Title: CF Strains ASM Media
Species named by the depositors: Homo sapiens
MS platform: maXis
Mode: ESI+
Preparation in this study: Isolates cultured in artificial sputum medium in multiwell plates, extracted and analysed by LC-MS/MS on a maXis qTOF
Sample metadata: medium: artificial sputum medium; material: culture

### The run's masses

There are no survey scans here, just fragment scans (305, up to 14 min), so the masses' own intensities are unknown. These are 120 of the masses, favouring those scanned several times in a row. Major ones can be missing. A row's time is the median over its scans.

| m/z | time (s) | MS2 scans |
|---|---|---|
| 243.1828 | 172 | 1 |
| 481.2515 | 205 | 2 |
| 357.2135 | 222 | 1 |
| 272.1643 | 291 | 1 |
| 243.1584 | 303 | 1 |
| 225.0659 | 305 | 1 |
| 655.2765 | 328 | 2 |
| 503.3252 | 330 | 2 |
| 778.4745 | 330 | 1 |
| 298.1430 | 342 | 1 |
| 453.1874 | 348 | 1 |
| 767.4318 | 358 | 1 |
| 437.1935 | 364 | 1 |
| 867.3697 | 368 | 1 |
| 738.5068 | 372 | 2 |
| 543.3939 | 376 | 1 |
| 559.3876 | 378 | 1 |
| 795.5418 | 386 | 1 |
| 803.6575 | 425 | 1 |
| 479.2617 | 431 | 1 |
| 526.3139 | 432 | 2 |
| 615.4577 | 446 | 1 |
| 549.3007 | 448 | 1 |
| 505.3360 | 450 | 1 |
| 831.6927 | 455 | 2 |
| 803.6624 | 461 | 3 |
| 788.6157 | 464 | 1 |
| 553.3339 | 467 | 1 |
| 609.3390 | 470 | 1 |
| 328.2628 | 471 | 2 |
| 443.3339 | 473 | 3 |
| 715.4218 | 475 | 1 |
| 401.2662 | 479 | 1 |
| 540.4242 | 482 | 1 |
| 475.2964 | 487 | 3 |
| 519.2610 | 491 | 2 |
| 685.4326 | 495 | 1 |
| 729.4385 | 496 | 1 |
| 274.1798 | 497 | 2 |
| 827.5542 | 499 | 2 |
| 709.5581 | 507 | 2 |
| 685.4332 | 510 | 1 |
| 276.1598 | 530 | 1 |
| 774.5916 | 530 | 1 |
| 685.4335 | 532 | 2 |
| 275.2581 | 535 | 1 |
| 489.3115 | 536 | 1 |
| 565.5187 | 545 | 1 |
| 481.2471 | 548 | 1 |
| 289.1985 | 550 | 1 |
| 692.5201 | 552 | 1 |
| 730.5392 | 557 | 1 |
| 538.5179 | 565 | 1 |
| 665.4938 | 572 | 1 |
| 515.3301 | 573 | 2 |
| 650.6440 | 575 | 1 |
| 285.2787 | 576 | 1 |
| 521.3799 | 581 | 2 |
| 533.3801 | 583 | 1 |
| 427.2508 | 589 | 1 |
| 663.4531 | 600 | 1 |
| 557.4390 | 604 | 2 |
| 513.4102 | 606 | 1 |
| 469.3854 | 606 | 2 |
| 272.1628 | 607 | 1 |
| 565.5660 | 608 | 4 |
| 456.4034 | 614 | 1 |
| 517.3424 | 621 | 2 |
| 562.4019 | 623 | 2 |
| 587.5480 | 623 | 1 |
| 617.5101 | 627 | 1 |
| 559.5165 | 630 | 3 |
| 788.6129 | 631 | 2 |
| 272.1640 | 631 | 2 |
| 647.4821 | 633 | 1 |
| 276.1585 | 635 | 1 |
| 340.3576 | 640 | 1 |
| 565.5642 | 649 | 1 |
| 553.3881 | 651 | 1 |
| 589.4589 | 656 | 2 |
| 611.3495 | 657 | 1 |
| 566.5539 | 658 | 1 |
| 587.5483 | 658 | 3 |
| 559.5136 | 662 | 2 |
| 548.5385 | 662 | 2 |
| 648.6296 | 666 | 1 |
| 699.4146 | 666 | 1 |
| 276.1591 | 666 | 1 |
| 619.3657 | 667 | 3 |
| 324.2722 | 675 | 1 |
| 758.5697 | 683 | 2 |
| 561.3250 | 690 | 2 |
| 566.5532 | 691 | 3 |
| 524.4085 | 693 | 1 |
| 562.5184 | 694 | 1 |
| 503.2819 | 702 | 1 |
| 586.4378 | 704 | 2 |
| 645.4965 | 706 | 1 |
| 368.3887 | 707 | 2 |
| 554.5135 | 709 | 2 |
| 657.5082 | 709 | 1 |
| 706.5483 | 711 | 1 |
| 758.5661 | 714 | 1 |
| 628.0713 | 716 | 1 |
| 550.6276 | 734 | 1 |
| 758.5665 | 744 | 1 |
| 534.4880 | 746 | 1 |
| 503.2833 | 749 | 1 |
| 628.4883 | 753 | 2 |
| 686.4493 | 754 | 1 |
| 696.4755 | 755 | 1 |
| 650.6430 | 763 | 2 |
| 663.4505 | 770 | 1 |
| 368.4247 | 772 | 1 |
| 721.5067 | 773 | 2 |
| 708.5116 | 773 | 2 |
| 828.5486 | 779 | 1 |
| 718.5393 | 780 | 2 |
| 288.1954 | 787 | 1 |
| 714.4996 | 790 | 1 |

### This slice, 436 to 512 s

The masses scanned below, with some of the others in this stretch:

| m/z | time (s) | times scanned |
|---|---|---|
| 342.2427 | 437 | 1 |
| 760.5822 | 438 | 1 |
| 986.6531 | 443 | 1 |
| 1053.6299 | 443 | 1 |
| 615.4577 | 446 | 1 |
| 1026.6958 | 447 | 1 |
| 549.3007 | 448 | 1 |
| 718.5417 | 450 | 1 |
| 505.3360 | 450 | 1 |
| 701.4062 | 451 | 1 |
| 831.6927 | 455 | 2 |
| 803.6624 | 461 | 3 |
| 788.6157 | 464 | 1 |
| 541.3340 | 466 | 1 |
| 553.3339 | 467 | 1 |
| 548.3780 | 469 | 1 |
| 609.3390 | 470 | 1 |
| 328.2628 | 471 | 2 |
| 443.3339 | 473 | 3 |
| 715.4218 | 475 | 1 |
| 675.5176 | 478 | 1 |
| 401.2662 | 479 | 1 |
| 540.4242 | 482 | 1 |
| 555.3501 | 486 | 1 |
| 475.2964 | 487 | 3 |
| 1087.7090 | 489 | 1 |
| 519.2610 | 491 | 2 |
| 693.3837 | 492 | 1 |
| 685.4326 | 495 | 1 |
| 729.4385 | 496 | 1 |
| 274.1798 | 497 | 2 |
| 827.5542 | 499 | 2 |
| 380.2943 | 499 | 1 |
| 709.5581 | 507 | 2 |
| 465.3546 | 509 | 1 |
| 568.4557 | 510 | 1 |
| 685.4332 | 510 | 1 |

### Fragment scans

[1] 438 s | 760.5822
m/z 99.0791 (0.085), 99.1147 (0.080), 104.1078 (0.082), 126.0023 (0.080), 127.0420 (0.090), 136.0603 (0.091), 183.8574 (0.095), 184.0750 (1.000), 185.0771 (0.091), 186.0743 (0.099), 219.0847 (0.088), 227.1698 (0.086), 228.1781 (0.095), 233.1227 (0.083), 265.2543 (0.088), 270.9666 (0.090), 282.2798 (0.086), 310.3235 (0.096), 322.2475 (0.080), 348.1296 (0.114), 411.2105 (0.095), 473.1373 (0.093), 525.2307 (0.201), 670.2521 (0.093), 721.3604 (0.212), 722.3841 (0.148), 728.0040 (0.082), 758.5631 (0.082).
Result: Lipid: PC 34:1 (C42H82NO8P, [M+H]+).
Peaks: m/z 282.2798 C18H36NO+ | m/z 265.2543 C18H33O+ | m/z 184.0750 C12H10NO+ | m/z 136.0603 C4H10NO4+ | m/z 104.1078 C5H14NO+ | m/z 99.0791 C6H11O+

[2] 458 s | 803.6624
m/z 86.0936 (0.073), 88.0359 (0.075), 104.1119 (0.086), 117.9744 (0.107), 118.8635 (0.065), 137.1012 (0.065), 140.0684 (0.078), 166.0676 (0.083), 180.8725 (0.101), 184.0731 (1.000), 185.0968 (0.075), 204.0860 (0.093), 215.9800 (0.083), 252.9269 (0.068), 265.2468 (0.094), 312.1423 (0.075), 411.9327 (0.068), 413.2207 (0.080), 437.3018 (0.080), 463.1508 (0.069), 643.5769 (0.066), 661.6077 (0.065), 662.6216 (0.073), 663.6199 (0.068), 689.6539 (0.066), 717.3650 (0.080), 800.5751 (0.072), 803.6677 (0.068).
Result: Ion formula probably C45H92N2O7P+.
Peaks: m/z 803.6677 C45H92N2O7P+ precursor | m/z 662.6216 C39H85NO4P+ | m/z 643.5769 C39H80O4P+ | m/z 185.0968 C13H13O+ | m/z 184.0731 C5H15NO4P+

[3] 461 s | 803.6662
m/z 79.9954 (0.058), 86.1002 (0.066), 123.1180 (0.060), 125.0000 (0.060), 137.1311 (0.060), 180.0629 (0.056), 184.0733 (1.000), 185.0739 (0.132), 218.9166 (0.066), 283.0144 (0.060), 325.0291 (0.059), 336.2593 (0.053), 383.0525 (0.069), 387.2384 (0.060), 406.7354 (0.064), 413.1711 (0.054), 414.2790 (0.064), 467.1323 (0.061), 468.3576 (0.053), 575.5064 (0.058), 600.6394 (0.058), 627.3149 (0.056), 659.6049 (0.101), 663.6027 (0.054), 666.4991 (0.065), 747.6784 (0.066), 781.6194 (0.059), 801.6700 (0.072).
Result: Ion formula probably C45H92N2O7P+. Estimated probability 0.75.
Peaks: m/z 600.6394 C42H82N+ | m/z 184.0733 C5H15NO4P+ | m/z 125.0000 C2H6O4P+ | m/z 123.1180 C9H15+

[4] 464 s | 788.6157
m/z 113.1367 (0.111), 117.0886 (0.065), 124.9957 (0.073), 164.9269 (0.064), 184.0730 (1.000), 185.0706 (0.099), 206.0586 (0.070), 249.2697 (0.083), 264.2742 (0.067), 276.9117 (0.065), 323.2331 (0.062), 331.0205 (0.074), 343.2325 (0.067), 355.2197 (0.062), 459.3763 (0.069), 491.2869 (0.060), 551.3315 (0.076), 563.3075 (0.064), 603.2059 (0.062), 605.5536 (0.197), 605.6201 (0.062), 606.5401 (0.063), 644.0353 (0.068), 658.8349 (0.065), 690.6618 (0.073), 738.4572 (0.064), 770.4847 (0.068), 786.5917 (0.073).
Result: [M+H]+ of PC 36:1, C44H86NO8P (rule-based lipid annotation). Sum composition; the individual chains are not resolved.
Peaks: m/z 323.2331 C16H36O4P+ | m/z 184.0730 C5H15NO4P+

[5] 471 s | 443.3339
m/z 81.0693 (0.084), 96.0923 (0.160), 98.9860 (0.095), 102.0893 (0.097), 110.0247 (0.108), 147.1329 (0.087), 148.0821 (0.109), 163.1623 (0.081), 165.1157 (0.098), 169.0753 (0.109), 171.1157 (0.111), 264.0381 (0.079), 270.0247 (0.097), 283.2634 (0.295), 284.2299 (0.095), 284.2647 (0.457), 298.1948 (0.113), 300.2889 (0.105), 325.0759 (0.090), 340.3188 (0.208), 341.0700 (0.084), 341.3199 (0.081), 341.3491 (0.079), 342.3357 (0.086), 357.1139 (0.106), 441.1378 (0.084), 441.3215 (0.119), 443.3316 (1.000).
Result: Fragments with one fitting formula: 110.0247 C5H4NO2+. No formula scored well. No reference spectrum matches.

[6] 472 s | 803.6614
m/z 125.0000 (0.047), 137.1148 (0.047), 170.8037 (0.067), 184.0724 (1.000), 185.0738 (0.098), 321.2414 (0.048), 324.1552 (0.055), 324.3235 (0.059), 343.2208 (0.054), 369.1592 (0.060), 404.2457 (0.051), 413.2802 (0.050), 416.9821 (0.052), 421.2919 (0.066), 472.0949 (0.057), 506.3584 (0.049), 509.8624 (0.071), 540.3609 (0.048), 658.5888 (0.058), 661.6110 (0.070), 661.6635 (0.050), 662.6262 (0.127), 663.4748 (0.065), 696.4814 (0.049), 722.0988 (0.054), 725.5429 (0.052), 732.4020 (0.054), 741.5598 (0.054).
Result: Ion formula probably C45H92N2O7P+. Estimated probability 0.75.
Peaks: m/z 662.6262 C39H85NO4P+ | m/z 661.6635 C43H85N2O2+ | m/z 658.5888 C39H81NO4P+ | m/z 506.3584 C26H53NO6P+ | m/z 324.3235 C21H42NO+ | m/z 324.1552 C13H27NO6P+ | m/z 321.2414 C20H33O3+ | m/z 184.0724 C5H15NO4P+ | m/z 125.0000 C2H6O4P+

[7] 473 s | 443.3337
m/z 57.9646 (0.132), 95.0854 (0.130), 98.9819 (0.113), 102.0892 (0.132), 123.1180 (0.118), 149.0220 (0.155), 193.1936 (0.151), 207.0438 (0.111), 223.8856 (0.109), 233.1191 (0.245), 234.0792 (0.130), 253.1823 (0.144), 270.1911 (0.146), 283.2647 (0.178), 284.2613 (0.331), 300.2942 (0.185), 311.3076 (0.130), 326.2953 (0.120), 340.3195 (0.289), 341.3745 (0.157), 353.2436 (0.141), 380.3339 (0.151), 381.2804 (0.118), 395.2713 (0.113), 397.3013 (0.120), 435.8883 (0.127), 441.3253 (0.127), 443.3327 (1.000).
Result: Fragments with one fitting formula: 123.1180 C9H15+, 95.0854 C7H11+. No formula scored well. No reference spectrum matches.

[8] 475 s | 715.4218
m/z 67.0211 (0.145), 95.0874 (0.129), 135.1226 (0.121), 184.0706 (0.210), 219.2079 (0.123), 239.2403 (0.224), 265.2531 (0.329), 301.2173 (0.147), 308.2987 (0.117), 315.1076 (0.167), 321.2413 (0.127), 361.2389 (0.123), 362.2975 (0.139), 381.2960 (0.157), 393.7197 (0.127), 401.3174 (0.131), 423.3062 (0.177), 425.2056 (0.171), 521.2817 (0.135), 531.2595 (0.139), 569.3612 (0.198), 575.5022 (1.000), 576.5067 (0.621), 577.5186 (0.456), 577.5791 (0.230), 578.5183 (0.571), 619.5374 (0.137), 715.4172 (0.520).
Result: Losses from the precursor: C6H10O4 to 569.3612. No formula scored well. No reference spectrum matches.

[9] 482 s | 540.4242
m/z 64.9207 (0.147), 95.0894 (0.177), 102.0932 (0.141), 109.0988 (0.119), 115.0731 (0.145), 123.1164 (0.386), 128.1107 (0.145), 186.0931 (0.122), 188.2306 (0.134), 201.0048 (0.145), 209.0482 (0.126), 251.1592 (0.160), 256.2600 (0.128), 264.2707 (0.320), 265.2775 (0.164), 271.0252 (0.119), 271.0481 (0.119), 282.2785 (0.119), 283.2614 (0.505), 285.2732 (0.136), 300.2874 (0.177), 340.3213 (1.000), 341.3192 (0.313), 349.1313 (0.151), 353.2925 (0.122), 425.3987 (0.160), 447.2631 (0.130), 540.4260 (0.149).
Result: Ion formula probably C31H58NO6+.

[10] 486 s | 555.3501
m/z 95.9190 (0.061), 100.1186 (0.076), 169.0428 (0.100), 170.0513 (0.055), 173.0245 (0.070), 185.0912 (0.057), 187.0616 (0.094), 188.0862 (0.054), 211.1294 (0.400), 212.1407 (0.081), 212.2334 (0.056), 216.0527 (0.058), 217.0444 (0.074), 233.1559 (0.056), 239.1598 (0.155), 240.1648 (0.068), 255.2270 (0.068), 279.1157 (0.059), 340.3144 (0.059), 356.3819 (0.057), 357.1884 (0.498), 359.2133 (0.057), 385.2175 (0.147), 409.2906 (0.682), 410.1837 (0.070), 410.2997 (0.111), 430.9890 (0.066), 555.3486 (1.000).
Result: Ion formula probably C28H52NaO9+. Estimated probability 0.62.
Ranked candidates for C28H52O9 [M+Na]+: CCCCCCCCCC(CC(=O)O)OC(=O)CC(CCCCCCC)OC1OC(C)C(O)C(O)C1O: 9% | CCCCCCCCCC(CC(=O)OC(CCCCCCC)CC(=O)O)OC1OC(C)C(O)C(O)C1O: 3% | not listed: 88%
Peaks: m/z 555.3486 C28H52NaO9+ precursor | m/z 409.2906 C22H42NaO5+ | m/z 385.2175 C18H34NaO7+ | m/z 239.1598 C12H24NaO3+ | m/z 211.1294 C10H20NaO3+ | m/z 187.0616 C8H11O5+

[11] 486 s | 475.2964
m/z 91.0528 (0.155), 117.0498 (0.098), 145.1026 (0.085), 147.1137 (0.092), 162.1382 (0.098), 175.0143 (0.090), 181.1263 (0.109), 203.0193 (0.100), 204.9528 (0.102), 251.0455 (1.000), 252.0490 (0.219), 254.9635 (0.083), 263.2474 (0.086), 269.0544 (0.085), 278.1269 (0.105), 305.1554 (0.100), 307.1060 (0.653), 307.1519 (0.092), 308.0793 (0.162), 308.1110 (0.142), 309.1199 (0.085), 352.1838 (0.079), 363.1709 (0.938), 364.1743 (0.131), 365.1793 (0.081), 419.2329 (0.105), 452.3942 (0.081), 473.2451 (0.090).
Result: Ion C28H44O4P+, likely [M+H]+ of C28H43O4P; structure open. This scan alone may not settle the call. Estimated probability 0.74.
Ranked candidates for C28H43O4P [M+H]+: CC(C)(C)CC(C)(C)c1ccc(OP(=O)(O)Oc2ccc(C(C)(C)CC(C)(C)C)cc2)cc1: 15% | bis(4-tert-butylphenyl) 2-ethylhexyl phosphate, CCCCC(CC)COP(=O)(Oc1ccc(C(C)(C)C)cc1)Oc1ccc(C(C)(C)C)cc1: 12% | bis(2,4-ditert-butylphenyl) hydrogen phosphate, CC(C)(C)c1ccc(OP(=O)(O)Oc2ccc(C(C)(C)C)cc2C(C)(C)C)c(C(C)(C)C)c1: 4% | not listed: 69%
Peaks: m/z 419.2329 C24H36O4P+ (C4H8 lost) | m/z 363.1709 C20H28O4P+ | m/z 251.0455 C12H12O4P+ | m/z 175.0143 C6H8O4P+ | m/z 145.1026 C11H13+

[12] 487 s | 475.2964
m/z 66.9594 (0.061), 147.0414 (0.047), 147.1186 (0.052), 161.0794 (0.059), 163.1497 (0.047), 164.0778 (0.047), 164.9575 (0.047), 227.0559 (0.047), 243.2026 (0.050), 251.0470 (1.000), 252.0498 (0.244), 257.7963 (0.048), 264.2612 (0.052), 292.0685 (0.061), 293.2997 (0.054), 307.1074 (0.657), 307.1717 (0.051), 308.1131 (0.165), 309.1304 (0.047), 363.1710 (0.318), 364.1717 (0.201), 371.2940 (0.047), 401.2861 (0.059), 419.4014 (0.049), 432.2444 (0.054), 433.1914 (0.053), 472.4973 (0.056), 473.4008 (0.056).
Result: Ion C28H44O4P+, likely [M+H]+ of C28H43O4P; structure open. This scan alone may not settle the call. Estimated probability 0.74.
Ranked candidates for C28H43O4P [M+H]+: CC(C)(C)CC(C)(C)c1ccc(OP(=O)(O)Oc2ccc(C(C)(C)CC(C)(C)C)cc2)cc1: 15% | bis(4-tert-butylphenyl) 2-ethylhexyl phosphate, CCCCC(CC)COP(=O)(Oc1ccc(C(C)(C)C)cc1)Oc1ccc(C(C)(C)C)cc1: 12% | bis(2,4-ditert-butylphenyl) hydrogen phosphate, CC(C)(C)c1ccc(OP(=O)(O)Oc2ccc(C(C)(C)C)cc2C(C)(C)C)c(C(C)(C)C)c1: 4% | not listed: 69%
Peaks: m/z 363.1710 C20H28O4P+ | m/z 307.1074 C16H20O4P+ | m/z 251.0470 C12H12O4P+

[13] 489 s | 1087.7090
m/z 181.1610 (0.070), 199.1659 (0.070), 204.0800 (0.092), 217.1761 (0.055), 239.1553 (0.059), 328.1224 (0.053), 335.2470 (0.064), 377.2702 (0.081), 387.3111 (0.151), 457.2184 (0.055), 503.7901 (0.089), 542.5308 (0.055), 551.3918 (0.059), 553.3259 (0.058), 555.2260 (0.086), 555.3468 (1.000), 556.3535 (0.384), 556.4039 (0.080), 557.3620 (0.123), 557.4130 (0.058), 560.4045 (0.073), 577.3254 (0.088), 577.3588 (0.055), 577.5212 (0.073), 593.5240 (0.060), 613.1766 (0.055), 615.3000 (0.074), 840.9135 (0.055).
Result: Ion formula probably C56H104NaO18+. This scan alone may not settle the call. Some main peaks are unassigned, so the spectrum may be mixed.

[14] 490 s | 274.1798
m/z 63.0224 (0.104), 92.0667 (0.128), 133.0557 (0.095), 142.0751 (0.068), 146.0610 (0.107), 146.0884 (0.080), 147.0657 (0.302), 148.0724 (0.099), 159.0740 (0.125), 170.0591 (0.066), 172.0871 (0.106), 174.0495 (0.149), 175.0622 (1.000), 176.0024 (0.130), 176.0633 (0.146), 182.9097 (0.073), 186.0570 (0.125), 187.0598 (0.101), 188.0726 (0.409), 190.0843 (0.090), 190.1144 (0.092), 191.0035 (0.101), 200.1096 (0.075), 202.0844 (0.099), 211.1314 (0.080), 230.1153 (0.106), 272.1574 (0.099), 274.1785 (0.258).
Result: Ion C17H24NO2+, likely [M+H]+ of C17H23NO2; structure open. Some main peaks are unassigned, so the spectrum may be mixed.

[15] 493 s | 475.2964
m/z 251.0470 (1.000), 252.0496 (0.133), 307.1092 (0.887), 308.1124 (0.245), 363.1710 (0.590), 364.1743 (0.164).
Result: Ion C28H44O4P+, likely [M+H]+ of C28H43O4P; structure open. Estimated probability 0.88. Likely class: Organic phosphoric acids and derivatives.
Peaks: m/z 363.1710 C20H28O4P+ | m/z 307.1092 C16H20O4P+ | m/z 251.0470 C12H12O4P+

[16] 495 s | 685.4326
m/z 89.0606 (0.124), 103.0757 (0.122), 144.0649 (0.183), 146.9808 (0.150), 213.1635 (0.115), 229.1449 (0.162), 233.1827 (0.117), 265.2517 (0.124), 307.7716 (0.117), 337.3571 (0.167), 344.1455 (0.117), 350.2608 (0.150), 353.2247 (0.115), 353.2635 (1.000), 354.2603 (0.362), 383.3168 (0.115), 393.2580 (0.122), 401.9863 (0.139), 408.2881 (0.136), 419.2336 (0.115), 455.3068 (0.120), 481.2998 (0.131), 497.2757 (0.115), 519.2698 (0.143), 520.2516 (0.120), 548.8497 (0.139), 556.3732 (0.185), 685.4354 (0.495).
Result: Ion formula probably C42H63NaO4P+. This ion alone may not settle the call.

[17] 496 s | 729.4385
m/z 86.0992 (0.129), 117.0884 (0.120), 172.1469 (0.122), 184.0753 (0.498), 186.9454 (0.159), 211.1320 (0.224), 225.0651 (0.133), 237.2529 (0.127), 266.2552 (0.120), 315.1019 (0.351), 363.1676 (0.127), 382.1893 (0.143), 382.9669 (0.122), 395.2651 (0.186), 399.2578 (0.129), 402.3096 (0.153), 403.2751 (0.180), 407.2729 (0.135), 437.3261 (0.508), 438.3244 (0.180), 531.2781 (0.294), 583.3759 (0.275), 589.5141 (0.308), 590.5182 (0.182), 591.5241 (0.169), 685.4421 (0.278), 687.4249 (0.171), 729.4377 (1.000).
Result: Losses from the precursor: C2H2O to 687.4249. No formula scored well. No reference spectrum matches.

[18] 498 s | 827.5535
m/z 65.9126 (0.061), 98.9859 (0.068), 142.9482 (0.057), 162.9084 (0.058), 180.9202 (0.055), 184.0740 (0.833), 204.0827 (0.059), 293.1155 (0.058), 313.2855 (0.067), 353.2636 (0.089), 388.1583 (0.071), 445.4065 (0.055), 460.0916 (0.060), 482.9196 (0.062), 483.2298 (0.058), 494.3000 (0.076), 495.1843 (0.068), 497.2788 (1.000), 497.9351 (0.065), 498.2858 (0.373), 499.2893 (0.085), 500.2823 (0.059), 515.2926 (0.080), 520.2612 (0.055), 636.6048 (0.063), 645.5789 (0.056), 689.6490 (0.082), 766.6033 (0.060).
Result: Tentatively the lipid PC 36:6;O2 (C44H76NO10P, [M+NH4]+). Estimated probability 0.65.
Peaks: m/z 445.4065 C30H53O2+ | m/z 353.2636 C16H37N2O6+ | m/z 313.2855 C18H37N2O2+ | m/z 184.0740 C5H15NO4P+

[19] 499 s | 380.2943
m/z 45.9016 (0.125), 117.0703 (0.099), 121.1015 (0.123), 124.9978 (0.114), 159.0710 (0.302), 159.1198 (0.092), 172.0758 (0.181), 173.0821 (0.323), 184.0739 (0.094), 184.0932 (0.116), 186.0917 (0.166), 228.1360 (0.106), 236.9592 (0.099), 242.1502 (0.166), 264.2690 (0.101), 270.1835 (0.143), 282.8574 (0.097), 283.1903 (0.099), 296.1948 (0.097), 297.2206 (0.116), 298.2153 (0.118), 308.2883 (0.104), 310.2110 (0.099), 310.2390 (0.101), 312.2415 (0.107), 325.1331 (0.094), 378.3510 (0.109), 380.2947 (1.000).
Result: Ion formula probably C26H38NO+. This scan alone may not settle the call.

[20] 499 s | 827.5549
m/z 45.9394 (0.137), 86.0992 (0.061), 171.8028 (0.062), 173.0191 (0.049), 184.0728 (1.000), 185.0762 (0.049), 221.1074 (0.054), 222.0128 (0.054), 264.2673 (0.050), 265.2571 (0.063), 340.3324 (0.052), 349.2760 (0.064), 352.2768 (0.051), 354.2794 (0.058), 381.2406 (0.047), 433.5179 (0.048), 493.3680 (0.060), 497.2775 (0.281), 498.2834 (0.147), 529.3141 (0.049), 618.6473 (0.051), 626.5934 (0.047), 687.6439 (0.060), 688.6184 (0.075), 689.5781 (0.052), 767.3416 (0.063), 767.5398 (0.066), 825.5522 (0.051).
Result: Ion C44H80N2O10P+, likely [M+NH4]+ of C44H76NO10P; structure open. Estimated probability 0.75.
Peaks: m/z 498.2834 C22H45NO9P+ | m/z 264.2673 C18H34N+ | m/z 184.0728 C5H15NO4P+ | m/z 173.0191 C5H5N2O5+

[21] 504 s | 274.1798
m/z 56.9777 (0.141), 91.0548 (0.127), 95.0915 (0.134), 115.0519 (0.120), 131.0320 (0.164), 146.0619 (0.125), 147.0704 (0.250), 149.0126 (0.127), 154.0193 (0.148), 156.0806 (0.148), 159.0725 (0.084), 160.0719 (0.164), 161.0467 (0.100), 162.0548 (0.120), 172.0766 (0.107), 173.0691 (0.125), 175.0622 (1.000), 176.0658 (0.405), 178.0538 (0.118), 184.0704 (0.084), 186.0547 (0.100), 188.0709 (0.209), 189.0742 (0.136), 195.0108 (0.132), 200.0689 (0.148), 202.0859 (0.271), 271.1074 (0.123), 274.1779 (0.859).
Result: Ion C17H24NO2+, likely [M+H]+ of C17H23NO2; structure open.

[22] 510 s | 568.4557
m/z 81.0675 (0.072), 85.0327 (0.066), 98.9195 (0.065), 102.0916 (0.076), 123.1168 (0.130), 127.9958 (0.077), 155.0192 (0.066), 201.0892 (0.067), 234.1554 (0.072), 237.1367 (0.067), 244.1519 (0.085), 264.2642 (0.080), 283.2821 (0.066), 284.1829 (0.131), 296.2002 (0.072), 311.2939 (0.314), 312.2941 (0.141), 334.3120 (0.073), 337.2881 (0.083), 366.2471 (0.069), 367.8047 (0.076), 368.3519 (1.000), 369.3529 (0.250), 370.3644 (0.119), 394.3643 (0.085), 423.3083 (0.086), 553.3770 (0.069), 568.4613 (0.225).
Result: Ion C33H62NO6+, likely [M+H]+ of C33H61NO6; structure open. This scan alone may not settle the call. Estimated probability 0.82.
Ranked candidates for C33H61NO6 [M+H]+: CCCCCCCCCCCCCCCCCC(=O)OCCN1C(C)(C)CC(OC(=O)CCC(=O)O)CC1(C)C (in silico): 18% | not listed: 82%
Peaks: m/z 568.4613 C33H62NO6+ precursor | m/z 423.3083 C25H43O5+ | m/z 368.3519 C23H46NO2+ | m/z 334.3120 C22H40NO+ | m/z 311.2939 C20H39O2+ | m/z 296.2002 C20H26NO+ | m/z 123.1168 C9H15+ | m/z 102.0916 C5H12NO+

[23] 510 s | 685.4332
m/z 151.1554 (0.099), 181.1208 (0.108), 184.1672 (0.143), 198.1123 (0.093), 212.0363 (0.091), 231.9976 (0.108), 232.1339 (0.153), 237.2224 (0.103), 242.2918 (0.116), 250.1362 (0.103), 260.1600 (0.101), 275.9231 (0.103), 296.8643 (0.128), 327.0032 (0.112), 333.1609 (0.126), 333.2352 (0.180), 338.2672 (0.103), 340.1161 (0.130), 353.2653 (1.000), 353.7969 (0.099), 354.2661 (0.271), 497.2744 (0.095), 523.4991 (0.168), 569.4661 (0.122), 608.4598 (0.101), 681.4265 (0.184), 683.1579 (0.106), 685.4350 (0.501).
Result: Ion formula probably C42H63NaO4P+. This ion alone may not settle the call.

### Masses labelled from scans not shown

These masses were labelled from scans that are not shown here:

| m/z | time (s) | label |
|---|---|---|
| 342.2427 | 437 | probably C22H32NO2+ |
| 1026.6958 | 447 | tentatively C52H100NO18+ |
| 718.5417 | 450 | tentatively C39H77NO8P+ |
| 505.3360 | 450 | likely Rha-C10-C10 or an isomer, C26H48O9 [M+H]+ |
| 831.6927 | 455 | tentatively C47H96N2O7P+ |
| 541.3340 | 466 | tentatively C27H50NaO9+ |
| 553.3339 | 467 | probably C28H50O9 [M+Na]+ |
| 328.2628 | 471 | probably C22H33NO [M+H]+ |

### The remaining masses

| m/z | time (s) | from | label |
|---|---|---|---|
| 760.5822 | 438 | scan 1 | PC 34:1, C42H82NO8P [M+H]+ |
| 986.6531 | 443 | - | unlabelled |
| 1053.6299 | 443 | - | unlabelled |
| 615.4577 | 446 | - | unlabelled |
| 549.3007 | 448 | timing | probably [M+2Na-H]+ of the molecule that gives 505.3360 (likely Rha-C10-C10 or an isomer) |
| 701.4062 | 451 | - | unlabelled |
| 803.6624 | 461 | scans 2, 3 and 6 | tentatively C45H92N2O7P+ |
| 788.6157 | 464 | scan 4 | PC 36:1, C44H86NO8P [M+H]+ |
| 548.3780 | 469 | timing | probably [M+NH4]+ of the molecule that gives 553.3339 (C28H50O9) |
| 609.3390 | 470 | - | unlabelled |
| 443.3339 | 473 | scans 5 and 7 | unlabelled |
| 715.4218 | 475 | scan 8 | unlabelled |
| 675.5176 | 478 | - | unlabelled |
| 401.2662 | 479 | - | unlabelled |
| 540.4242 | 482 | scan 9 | tentatively C31H58NO6+ |
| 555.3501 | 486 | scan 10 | tentatively C28H52NaO9+ |
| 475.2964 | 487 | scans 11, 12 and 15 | probably C28H43O4P [M+H]+ |
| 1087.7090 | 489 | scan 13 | tentatively C56H104NaO18+ (the spectrum may be mixed) |
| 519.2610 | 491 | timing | probably [M+2Na-H]+ of the molecule that gives 475.2964 (C28H43O4P) |
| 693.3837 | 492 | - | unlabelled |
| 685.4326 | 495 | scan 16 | tentatively C42H63NaO4P+ |
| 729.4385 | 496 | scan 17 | unlabelled |
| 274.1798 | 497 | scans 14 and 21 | probably C17H23NO2 [M+H]+ (the spectrum may be mixed) |
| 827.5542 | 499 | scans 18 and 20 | tentatively PC 36:6;O2, C44H76NO10P [M+NH4]+ |
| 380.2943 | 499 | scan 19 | tentatively C26H38NO+ |
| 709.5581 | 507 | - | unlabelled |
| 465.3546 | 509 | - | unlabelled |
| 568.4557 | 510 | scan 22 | probably C33H61NO6 [M+H]+ |
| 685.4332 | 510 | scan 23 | tentatively C42H63NaO4P+ |

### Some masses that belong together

- At 450 s, 2 masses probably come from one molecule, likely Rha-C10-C10 or an isomer (C26H48O9): 505.3360 [M+H]+ and 549.3007 [M+2Na-H]+.
- At 467 s, 2 masses probably come from one molecule, C28H50O9: 553.3339 [M+Na]+ and 548.3780 [M+NH4]+.
- At 487 s, 2 masses probably come from one molecule, C28H43O4P: 475.2964 [M+H]+ and 519.2610 [M+2Na-H]+.